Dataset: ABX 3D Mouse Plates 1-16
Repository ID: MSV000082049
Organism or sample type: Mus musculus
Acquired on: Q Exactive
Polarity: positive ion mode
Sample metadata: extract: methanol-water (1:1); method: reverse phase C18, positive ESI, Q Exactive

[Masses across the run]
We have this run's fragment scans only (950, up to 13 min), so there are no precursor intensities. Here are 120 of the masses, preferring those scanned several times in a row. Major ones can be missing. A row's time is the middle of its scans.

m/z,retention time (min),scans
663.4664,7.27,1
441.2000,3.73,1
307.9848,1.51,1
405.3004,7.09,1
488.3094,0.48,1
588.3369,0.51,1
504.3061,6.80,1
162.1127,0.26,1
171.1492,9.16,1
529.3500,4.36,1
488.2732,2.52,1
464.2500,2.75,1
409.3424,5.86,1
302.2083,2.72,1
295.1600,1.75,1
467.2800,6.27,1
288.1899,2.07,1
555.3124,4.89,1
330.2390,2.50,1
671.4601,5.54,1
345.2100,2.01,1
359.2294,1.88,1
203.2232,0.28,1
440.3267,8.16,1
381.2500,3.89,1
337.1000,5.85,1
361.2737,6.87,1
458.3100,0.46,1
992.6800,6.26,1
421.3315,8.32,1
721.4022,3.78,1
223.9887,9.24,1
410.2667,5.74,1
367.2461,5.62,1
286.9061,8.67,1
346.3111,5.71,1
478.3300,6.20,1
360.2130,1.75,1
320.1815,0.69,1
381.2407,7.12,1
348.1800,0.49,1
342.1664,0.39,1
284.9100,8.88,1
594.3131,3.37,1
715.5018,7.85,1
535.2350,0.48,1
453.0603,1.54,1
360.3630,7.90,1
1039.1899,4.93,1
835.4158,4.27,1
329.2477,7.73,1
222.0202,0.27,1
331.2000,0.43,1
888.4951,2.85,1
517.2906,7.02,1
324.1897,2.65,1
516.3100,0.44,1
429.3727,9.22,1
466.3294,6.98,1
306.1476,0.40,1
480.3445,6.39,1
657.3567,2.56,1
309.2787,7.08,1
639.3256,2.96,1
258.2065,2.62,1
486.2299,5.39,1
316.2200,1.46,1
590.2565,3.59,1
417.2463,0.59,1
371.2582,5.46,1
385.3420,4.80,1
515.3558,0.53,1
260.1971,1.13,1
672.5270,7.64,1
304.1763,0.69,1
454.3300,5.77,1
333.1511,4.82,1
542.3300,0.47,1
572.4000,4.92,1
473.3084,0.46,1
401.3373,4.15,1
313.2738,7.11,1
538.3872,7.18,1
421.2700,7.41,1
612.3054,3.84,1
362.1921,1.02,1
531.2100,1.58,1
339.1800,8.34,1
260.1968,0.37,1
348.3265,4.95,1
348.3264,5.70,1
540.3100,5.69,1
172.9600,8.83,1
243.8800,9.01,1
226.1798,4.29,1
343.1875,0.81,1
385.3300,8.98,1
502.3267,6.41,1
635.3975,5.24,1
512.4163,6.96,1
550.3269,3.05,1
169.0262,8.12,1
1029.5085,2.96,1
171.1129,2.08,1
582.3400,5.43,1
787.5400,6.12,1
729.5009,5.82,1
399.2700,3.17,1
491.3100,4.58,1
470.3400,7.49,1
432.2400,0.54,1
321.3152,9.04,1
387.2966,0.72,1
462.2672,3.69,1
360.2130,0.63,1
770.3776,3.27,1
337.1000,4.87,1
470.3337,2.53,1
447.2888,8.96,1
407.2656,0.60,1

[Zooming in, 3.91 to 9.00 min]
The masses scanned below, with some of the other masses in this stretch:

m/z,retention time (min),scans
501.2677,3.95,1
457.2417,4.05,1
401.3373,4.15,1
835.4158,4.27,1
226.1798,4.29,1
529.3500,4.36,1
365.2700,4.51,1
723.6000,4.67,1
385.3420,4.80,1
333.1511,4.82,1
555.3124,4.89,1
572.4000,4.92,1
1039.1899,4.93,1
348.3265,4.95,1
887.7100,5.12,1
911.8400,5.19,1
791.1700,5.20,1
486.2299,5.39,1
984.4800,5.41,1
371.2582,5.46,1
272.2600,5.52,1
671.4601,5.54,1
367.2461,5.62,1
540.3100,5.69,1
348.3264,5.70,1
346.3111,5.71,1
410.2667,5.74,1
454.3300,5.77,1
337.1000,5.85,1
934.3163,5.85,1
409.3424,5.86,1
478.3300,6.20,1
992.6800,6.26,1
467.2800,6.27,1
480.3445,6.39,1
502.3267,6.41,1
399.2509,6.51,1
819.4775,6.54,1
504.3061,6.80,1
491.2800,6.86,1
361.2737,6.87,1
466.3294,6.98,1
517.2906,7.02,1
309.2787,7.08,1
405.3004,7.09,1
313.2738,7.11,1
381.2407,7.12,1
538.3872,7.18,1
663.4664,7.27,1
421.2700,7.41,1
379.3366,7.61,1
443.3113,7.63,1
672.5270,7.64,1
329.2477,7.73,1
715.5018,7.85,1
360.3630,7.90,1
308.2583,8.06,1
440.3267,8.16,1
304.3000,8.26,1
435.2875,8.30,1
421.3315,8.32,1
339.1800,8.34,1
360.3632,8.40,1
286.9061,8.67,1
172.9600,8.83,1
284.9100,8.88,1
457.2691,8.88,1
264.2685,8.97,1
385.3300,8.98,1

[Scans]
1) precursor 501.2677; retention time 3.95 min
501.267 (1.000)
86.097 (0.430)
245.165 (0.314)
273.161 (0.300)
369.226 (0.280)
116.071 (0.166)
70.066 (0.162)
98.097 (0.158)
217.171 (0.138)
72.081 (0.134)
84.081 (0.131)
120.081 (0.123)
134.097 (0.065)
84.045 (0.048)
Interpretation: Losses from the precursor: C5H8O4 to 369.226. Small ions: 116.071 C5H10NO2+, 98.097 C6H12N+, 86.097 C5H12N+, 72.081 C4H10N+, 70.066 C4H8N+. Possible markers: 86.097 (leucine or isoleucine immonium), 70.066 (proline immonium).

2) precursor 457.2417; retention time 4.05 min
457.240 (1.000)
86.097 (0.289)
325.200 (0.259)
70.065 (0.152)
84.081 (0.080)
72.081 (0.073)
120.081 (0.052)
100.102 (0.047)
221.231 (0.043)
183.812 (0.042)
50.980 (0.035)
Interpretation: Losses from the precursor: C5H8O4 to 325.200. Small ions: 120.081 C8H10N+, 86.097 C5H12N+, 84.081 C5H10N+, 72.081 C4H10N+, 70.065 C4H8N+. Possible markers: 120.081 (phenylalanine immonium), 86.097 (leucine or isoleucine immonium), 84.081 (lysine or pipecolate immonium). Formula candidates: C28H33N4S+ 0.12.

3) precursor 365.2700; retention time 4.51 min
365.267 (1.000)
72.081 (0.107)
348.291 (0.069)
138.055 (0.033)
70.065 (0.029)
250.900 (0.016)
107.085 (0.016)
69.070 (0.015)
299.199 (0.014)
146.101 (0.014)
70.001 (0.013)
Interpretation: Small ions: 138.055 C7H8NO2+, 107.085 C8H11+, 72.081 C4H10N+, 70.065 C4H8N+, 69.070 C5H9+. Possible markers: 70.065 (proline immonium).

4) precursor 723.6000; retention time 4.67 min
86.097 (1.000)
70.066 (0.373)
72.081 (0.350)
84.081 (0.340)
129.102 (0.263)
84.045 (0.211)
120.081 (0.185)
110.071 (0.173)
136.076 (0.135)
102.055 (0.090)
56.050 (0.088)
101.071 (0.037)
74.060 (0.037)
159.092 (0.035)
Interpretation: Small ions: 129.102 C6H13N2O+, 86.097 C5H12N+, 84.081 C5H10N+, 72.081 C4H10N+, 70.066 C4H8N+. Possible markers: 86.097 (leucine or isoleucine immonium), 84.081 (lysine or pipecolate immonium), 70.066 (proline immonium). Formula candidates: C41H79N4O6+ 0.13.

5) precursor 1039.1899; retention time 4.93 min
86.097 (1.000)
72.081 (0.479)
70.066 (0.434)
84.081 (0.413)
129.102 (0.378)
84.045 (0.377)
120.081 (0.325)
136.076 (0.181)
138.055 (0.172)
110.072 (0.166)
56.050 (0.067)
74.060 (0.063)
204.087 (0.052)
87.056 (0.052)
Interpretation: Small ions: 129.102 C6H13N2O+, 86.097 C5H12N+, 84.081 C5H10N+, 72.081 C4H10N+, 70.066 C4H8N+. Possible markers: 86.097 (leucine or isoleucine immonium), 84.081 (lysine or pipecolate immonium), 70.066 (proline immonium).

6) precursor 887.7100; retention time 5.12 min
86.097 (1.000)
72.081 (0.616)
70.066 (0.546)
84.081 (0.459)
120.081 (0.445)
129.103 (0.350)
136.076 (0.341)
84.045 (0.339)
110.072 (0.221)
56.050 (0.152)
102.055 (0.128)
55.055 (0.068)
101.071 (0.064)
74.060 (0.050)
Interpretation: Small ions: 120.081 C8H10N+, 86.097 C5H12N+, 84.081 C5H10N+, 72.081 C4H10N+, 70.066 C4H8N+. Possible markers: 120.081 (phenylalanine immonium), 86.097 (leucine or isoleucine immonium), 84.081 (lysine or pipecolate immonium).

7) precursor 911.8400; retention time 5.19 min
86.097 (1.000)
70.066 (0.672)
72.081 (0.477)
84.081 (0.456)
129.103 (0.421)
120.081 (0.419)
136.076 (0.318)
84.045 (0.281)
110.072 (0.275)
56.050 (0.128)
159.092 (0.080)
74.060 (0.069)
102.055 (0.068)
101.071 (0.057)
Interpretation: Small ions: 129.103 C6H13N2O+, 86.097 C5H12N+, 84.081 C5H10N+, 72.081 C4H10N+, 70.066 C4H8N+. Possible markers: 86.097 (leucine or isoleucine immonium), 84.081 (lysine or pipecolate immonium), 70.066 (proline immonium).

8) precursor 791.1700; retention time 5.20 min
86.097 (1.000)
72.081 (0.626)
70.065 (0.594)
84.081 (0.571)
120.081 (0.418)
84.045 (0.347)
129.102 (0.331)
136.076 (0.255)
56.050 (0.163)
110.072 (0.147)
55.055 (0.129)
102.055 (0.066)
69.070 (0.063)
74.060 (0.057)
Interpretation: Small ions: 120.081 C8H10N+, 86.097 C5H12N+, 84.081 C5H10N+, 72.081 C4H10N+, 70.065 C4H8N+. Possible markers: 120.081 (phenylalanine immonium), 86.097 (leucine or isoleucine immonium), 84.081 (lysine or pipecolate immonium).

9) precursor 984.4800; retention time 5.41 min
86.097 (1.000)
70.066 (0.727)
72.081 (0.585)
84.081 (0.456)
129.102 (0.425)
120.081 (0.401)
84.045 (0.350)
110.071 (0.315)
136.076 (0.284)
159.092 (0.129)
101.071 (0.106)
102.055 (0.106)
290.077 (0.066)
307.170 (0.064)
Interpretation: Small ions: 129.102 C6H13N2O+, 86.097 C5H12N+, 84.081 C5H10N+, 72.081 C4H10N+, 70.066 C4H8N+. Possible markers: 86.097 (leucine or isoleucine immonium), 84.081 (lysine or pipecolate immonium), 70.066 (proline immonium).

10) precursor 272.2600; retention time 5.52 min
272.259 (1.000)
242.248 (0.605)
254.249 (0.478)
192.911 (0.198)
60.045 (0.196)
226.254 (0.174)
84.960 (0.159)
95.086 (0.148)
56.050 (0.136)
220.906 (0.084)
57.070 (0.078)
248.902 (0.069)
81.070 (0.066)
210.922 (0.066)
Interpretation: Losses from the precursor: CH2O2 to 226.254. Small ions: 60.045 C2H6NO+, 57.070 C4H9+, 56.050 C3H6N+.

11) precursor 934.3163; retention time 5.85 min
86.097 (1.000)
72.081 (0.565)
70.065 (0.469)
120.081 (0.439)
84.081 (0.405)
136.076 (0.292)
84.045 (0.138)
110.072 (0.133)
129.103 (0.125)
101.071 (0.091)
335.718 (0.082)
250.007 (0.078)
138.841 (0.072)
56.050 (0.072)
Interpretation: Small ions: 120.081 C8H10N+, 86.097 C5H12N+, 84.081 C5H10N+, 72.081 C4H10N+, 70.065 C4H8N+. Possible markers: 120.081 (phenylalanine immonium), 86.097 (leucine or isoleucine immonium), 84.081 (lysine or pipecolate immonium).

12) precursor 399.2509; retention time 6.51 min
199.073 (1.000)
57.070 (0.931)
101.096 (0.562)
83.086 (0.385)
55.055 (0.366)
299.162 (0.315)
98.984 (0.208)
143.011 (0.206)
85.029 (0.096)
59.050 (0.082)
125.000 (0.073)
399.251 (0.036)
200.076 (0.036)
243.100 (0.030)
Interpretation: Fragments: 199.073 C6H16O5P+, 57.070 C4H9+. [M+H]+ of C18H39O7P: Tri(butoxyethyl)phosphate, CCCCOCCOP(=O)(OCCOCCCC)OCCOCCCC. Likely class: Organic phosphoric acids and derivatives.
Possible structures for C18H39O7P [M+H]+ (probability): Tri(butoxyethyl)phosphate, CCCCOCCOP(=O)(OCCOCCCC)OCCOCCCC (0.97); something else (0.03)

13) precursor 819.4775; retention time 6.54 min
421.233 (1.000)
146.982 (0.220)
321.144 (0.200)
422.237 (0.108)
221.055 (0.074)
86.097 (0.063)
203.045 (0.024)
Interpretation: Appears at about the same time as scan 12, and the two masses fit one molecule, C18H39O7P, as [M+H]+ there and [2M+Na]+ here. The ion is then C36H78NaO14P2+.

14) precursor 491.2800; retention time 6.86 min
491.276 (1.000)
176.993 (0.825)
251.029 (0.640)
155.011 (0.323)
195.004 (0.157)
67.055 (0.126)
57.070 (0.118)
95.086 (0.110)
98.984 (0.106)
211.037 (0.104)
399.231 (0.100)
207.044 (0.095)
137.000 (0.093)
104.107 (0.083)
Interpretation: Small ions: 104.107 C5H14NO+, 95.086 C7H11+, 67.055 C5H7+, 57.070 C4H9+.

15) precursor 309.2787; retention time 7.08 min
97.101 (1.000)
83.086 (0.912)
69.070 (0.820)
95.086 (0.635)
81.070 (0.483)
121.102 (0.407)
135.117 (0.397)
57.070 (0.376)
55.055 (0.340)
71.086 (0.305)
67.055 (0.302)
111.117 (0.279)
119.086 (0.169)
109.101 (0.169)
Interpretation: Fragments: 97.101 C7H13+, 95.086 C7H11+, 83.086 C6H11+, 69.070 C5H9+. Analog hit: FA 22:1 | [M+H]+ | delta -30.0470 | -C2H6. That gives C20H36O2 ([M+H]+).

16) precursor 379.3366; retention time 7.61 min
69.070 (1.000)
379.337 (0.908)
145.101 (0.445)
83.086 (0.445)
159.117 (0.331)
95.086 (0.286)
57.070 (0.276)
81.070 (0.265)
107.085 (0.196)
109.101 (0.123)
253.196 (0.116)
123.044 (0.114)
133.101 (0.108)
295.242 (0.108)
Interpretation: Fragments: 145.101 C11H13+, 83.086 C6H11+, 69.070 C5H9+. The ion is C28H43+. Likely class: Steroids and steroid derivatives.
Possible structures (probability): Ergosterol, CC(C)C(C)C=CC(C)C1CCC2C3=CC=C4CC(O)CCC4(C)C3CCC21C as [M+H-H2O]+ (0.26); CC(C)C(C)C=CC(C)C1CCC2C3C(O)C=C4CC(O)CCC4(C)C3CCC12C as [M+H-2H2O]+ (0.08); CC1=C(C=CC2=CCCC3(C)C2CCC3C(C)C=CC(C)C(C)C)CC(O)CC1 as [M+H-H2O]+ (0.04); ergosta-7,22-diene-3beta,6beta-diol, CC(C)C(C)C=CC(C)C1CCC2C3=CC(O)C4CC(O)CCC4(C)C3CCC21C as [M+H-2H2O]+ (0.03); something else (0.59)

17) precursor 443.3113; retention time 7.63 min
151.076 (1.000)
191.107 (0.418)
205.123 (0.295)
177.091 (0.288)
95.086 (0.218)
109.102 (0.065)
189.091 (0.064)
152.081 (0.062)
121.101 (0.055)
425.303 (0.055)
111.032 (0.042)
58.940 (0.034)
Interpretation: Assigned product ions: 205.123 C13H17O2+, 191.107 C12H15O2+, 177.091 C11H13O2+, 151.076 C9H11O2+. Formula C23H42N2O6 ([M+H]+), rings plus double bonds: 4. No structure assigned.

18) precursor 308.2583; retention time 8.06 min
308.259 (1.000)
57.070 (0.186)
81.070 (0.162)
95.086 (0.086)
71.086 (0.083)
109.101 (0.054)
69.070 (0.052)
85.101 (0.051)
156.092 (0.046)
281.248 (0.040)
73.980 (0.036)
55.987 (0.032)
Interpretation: Peaks explained: 109.101 C8H13+, 95.086 C7H11+, 81.070 C6H9+, 71.086 C5H11+, 69.070 C5H9+, 57.070 C4H9+. The ion is C19H34NO2+.

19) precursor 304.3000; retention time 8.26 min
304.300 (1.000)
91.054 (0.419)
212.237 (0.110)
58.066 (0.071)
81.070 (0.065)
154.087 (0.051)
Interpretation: Peaks explained: 212.237 C14H30N+, 91.054 C7H7+. The ion is C21H38N+. Likely class: Benzene and substituted derivatives.

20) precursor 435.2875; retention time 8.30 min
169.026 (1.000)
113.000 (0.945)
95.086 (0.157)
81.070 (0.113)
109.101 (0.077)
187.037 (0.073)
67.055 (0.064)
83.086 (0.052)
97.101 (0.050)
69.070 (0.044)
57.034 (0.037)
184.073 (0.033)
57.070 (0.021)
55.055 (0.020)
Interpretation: Peaks explained: 169.026 C4H10O5P+, 113.000 CH6O4P+, 95.086 C7H11+. C22H44O6P+; most likely C22H43O6P as [M+H]+. No structure assigned.
Possible structures for C22H43O6P [M+H]+ (probability): CCCCCCCCC=CCCCCCCC=COCC(O)COP(=O)(O)OC (in silico) (0.15); something else (0.85)

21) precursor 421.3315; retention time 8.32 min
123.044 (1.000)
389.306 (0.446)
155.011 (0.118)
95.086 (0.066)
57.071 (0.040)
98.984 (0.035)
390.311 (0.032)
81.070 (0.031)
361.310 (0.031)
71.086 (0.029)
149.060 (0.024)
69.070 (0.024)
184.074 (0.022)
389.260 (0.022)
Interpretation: Peaks explained: 389.306 C25H41O3+, 123.044 C7H7O2+, 95.086 C7H11+. C26H45O4+; most likely C26H44O4 as [M+H]+. No structure assigned.
Possible structures for C26H44O4 [M+H]+ (probability): COC(=O)CCCCCCCCCCCCCCCCCCc1cc(O)cc(O)c1 (in silico) (0.14); CCCCCCCCCCCCCCCCC(Cc1cc(O)cc(O)c1)C(=O)OC (in silico) (0.04); something else (0.82)

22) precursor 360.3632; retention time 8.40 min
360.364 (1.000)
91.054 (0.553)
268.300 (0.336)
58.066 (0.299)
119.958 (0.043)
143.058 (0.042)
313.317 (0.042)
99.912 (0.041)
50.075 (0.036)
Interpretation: Fragment formulas: 268.300 C18H38N+, 91.054 C7H7+, 58.066 C3H8N+. Cetalkonium, CCCCCCCCCCCCCCCC[N+](C)(C)Cc1ccccc1 or a close isomer (C25H46N, [M]+). Likely class: Benzene and substituted derivatives.

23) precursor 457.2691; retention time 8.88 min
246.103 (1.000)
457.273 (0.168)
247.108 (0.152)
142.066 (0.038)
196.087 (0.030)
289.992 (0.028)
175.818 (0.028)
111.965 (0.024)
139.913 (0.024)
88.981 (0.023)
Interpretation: C22H43NaO6P+; most likely C22H43O6P as [M+Na]+. No structure assigned. This ion alone may not settle the call.

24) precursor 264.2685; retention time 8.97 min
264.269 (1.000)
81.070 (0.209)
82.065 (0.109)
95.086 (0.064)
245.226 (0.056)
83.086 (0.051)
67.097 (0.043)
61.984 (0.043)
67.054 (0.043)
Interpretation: Peaks explained: 82.065 C5H8N+, 81.070 C6H9+. The ion is C18H34N+.
Possible structures for C18H33N [M+H]+ (probability): 5-methyl-4-[(Z)-tridec-5-enyl]-3,4-dihydro-2H-pyrrole, CCCCCCCC=CCCCCC1CCN=C1C (0.08); octadec-3-enenitrile, CCCCCCCCCCCCCCC=CCC#N (0.05); something else (0.87)

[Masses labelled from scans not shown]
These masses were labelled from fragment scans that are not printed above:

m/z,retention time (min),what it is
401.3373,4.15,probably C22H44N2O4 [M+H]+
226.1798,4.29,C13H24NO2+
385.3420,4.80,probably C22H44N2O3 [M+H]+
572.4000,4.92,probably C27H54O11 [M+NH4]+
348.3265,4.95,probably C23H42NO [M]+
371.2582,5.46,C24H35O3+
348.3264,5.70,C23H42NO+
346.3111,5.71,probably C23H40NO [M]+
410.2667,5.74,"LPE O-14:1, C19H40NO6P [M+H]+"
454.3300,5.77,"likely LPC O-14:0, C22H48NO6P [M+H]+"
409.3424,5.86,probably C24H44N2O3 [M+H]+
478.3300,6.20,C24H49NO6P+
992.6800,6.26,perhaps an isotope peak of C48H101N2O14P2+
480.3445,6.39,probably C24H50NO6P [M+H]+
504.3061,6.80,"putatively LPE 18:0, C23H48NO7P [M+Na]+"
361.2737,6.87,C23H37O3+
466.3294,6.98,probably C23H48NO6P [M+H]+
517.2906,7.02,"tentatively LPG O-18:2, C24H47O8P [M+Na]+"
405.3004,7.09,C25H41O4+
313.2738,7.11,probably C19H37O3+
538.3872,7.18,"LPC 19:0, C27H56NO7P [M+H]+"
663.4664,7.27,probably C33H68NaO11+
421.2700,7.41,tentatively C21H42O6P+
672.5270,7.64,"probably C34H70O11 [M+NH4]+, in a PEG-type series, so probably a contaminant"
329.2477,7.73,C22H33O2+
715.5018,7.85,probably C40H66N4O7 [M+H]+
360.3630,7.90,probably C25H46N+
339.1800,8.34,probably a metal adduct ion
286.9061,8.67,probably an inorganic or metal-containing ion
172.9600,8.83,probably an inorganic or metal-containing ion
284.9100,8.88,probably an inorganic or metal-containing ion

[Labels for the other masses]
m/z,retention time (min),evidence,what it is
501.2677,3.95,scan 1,unknown
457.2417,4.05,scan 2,unknown
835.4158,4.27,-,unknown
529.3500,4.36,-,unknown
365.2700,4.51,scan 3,unknown
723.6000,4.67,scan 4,unknown
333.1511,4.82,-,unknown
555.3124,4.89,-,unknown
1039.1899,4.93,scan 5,unknown
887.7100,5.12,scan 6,unknown
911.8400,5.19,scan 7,unknown
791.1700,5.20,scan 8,unknown
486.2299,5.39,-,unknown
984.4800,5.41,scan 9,unknown
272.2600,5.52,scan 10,unknown
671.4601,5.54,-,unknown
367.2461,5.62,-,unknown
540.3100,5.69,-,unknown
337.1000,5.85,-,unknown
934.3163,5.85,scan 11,unknown
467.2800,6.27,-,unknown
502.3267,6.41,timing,probably [M+Na]+ of the molecule that gives 480.3445 (C24H50NO6P)
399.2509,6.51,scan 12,"Tri(butoxyethyl)phosphate, C18H39O7P [M+H]+, usually a lab contaminant"
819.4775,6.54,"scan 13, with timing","probably [2M+Na]+ of the molecule that gives 399.2509 (Tri(butoxyethyl)phosphate), usually a lab contaminant"
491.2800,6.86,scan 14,unknown
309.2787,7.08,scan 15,probably C20H36O2 [M+H]+
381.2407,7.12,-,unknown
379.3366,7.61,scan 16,C28H43+
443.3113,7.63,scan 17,probably C23H42N2O6 [M+H]+
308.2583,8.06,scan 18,C19H34NO2+
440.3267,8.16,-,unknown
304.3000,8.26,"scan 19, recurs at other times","C21H38N+ (perhaps background, or a peak's tail)"
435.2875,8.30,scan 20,probably C22H43O6P [M+H]+
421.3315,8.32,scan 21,probably C26H44O4 [M+H]+
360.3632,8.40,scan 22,"Cetalkonium or an isomer, C25H46N [M]+, usually a lab contaminant"
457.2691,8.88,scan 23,probably C22H43O6P [M+Na]+
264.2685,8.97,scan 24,C18H34N+
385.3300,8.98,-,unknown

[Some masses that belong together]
- At 6.39 min, 2 masses probably come from one molecule, C24H50NO6P: 480.3445 [M+H]+ and 502.3267 [M+Na]+.
- At 6.51 min, 2 masses probably come from one molecule, Tri(butoxyethyl)phosphate (C18H39O7P), usually a lab contaminant: 399.2509 [M+H]+ and 819.4775 [2M+Na]+.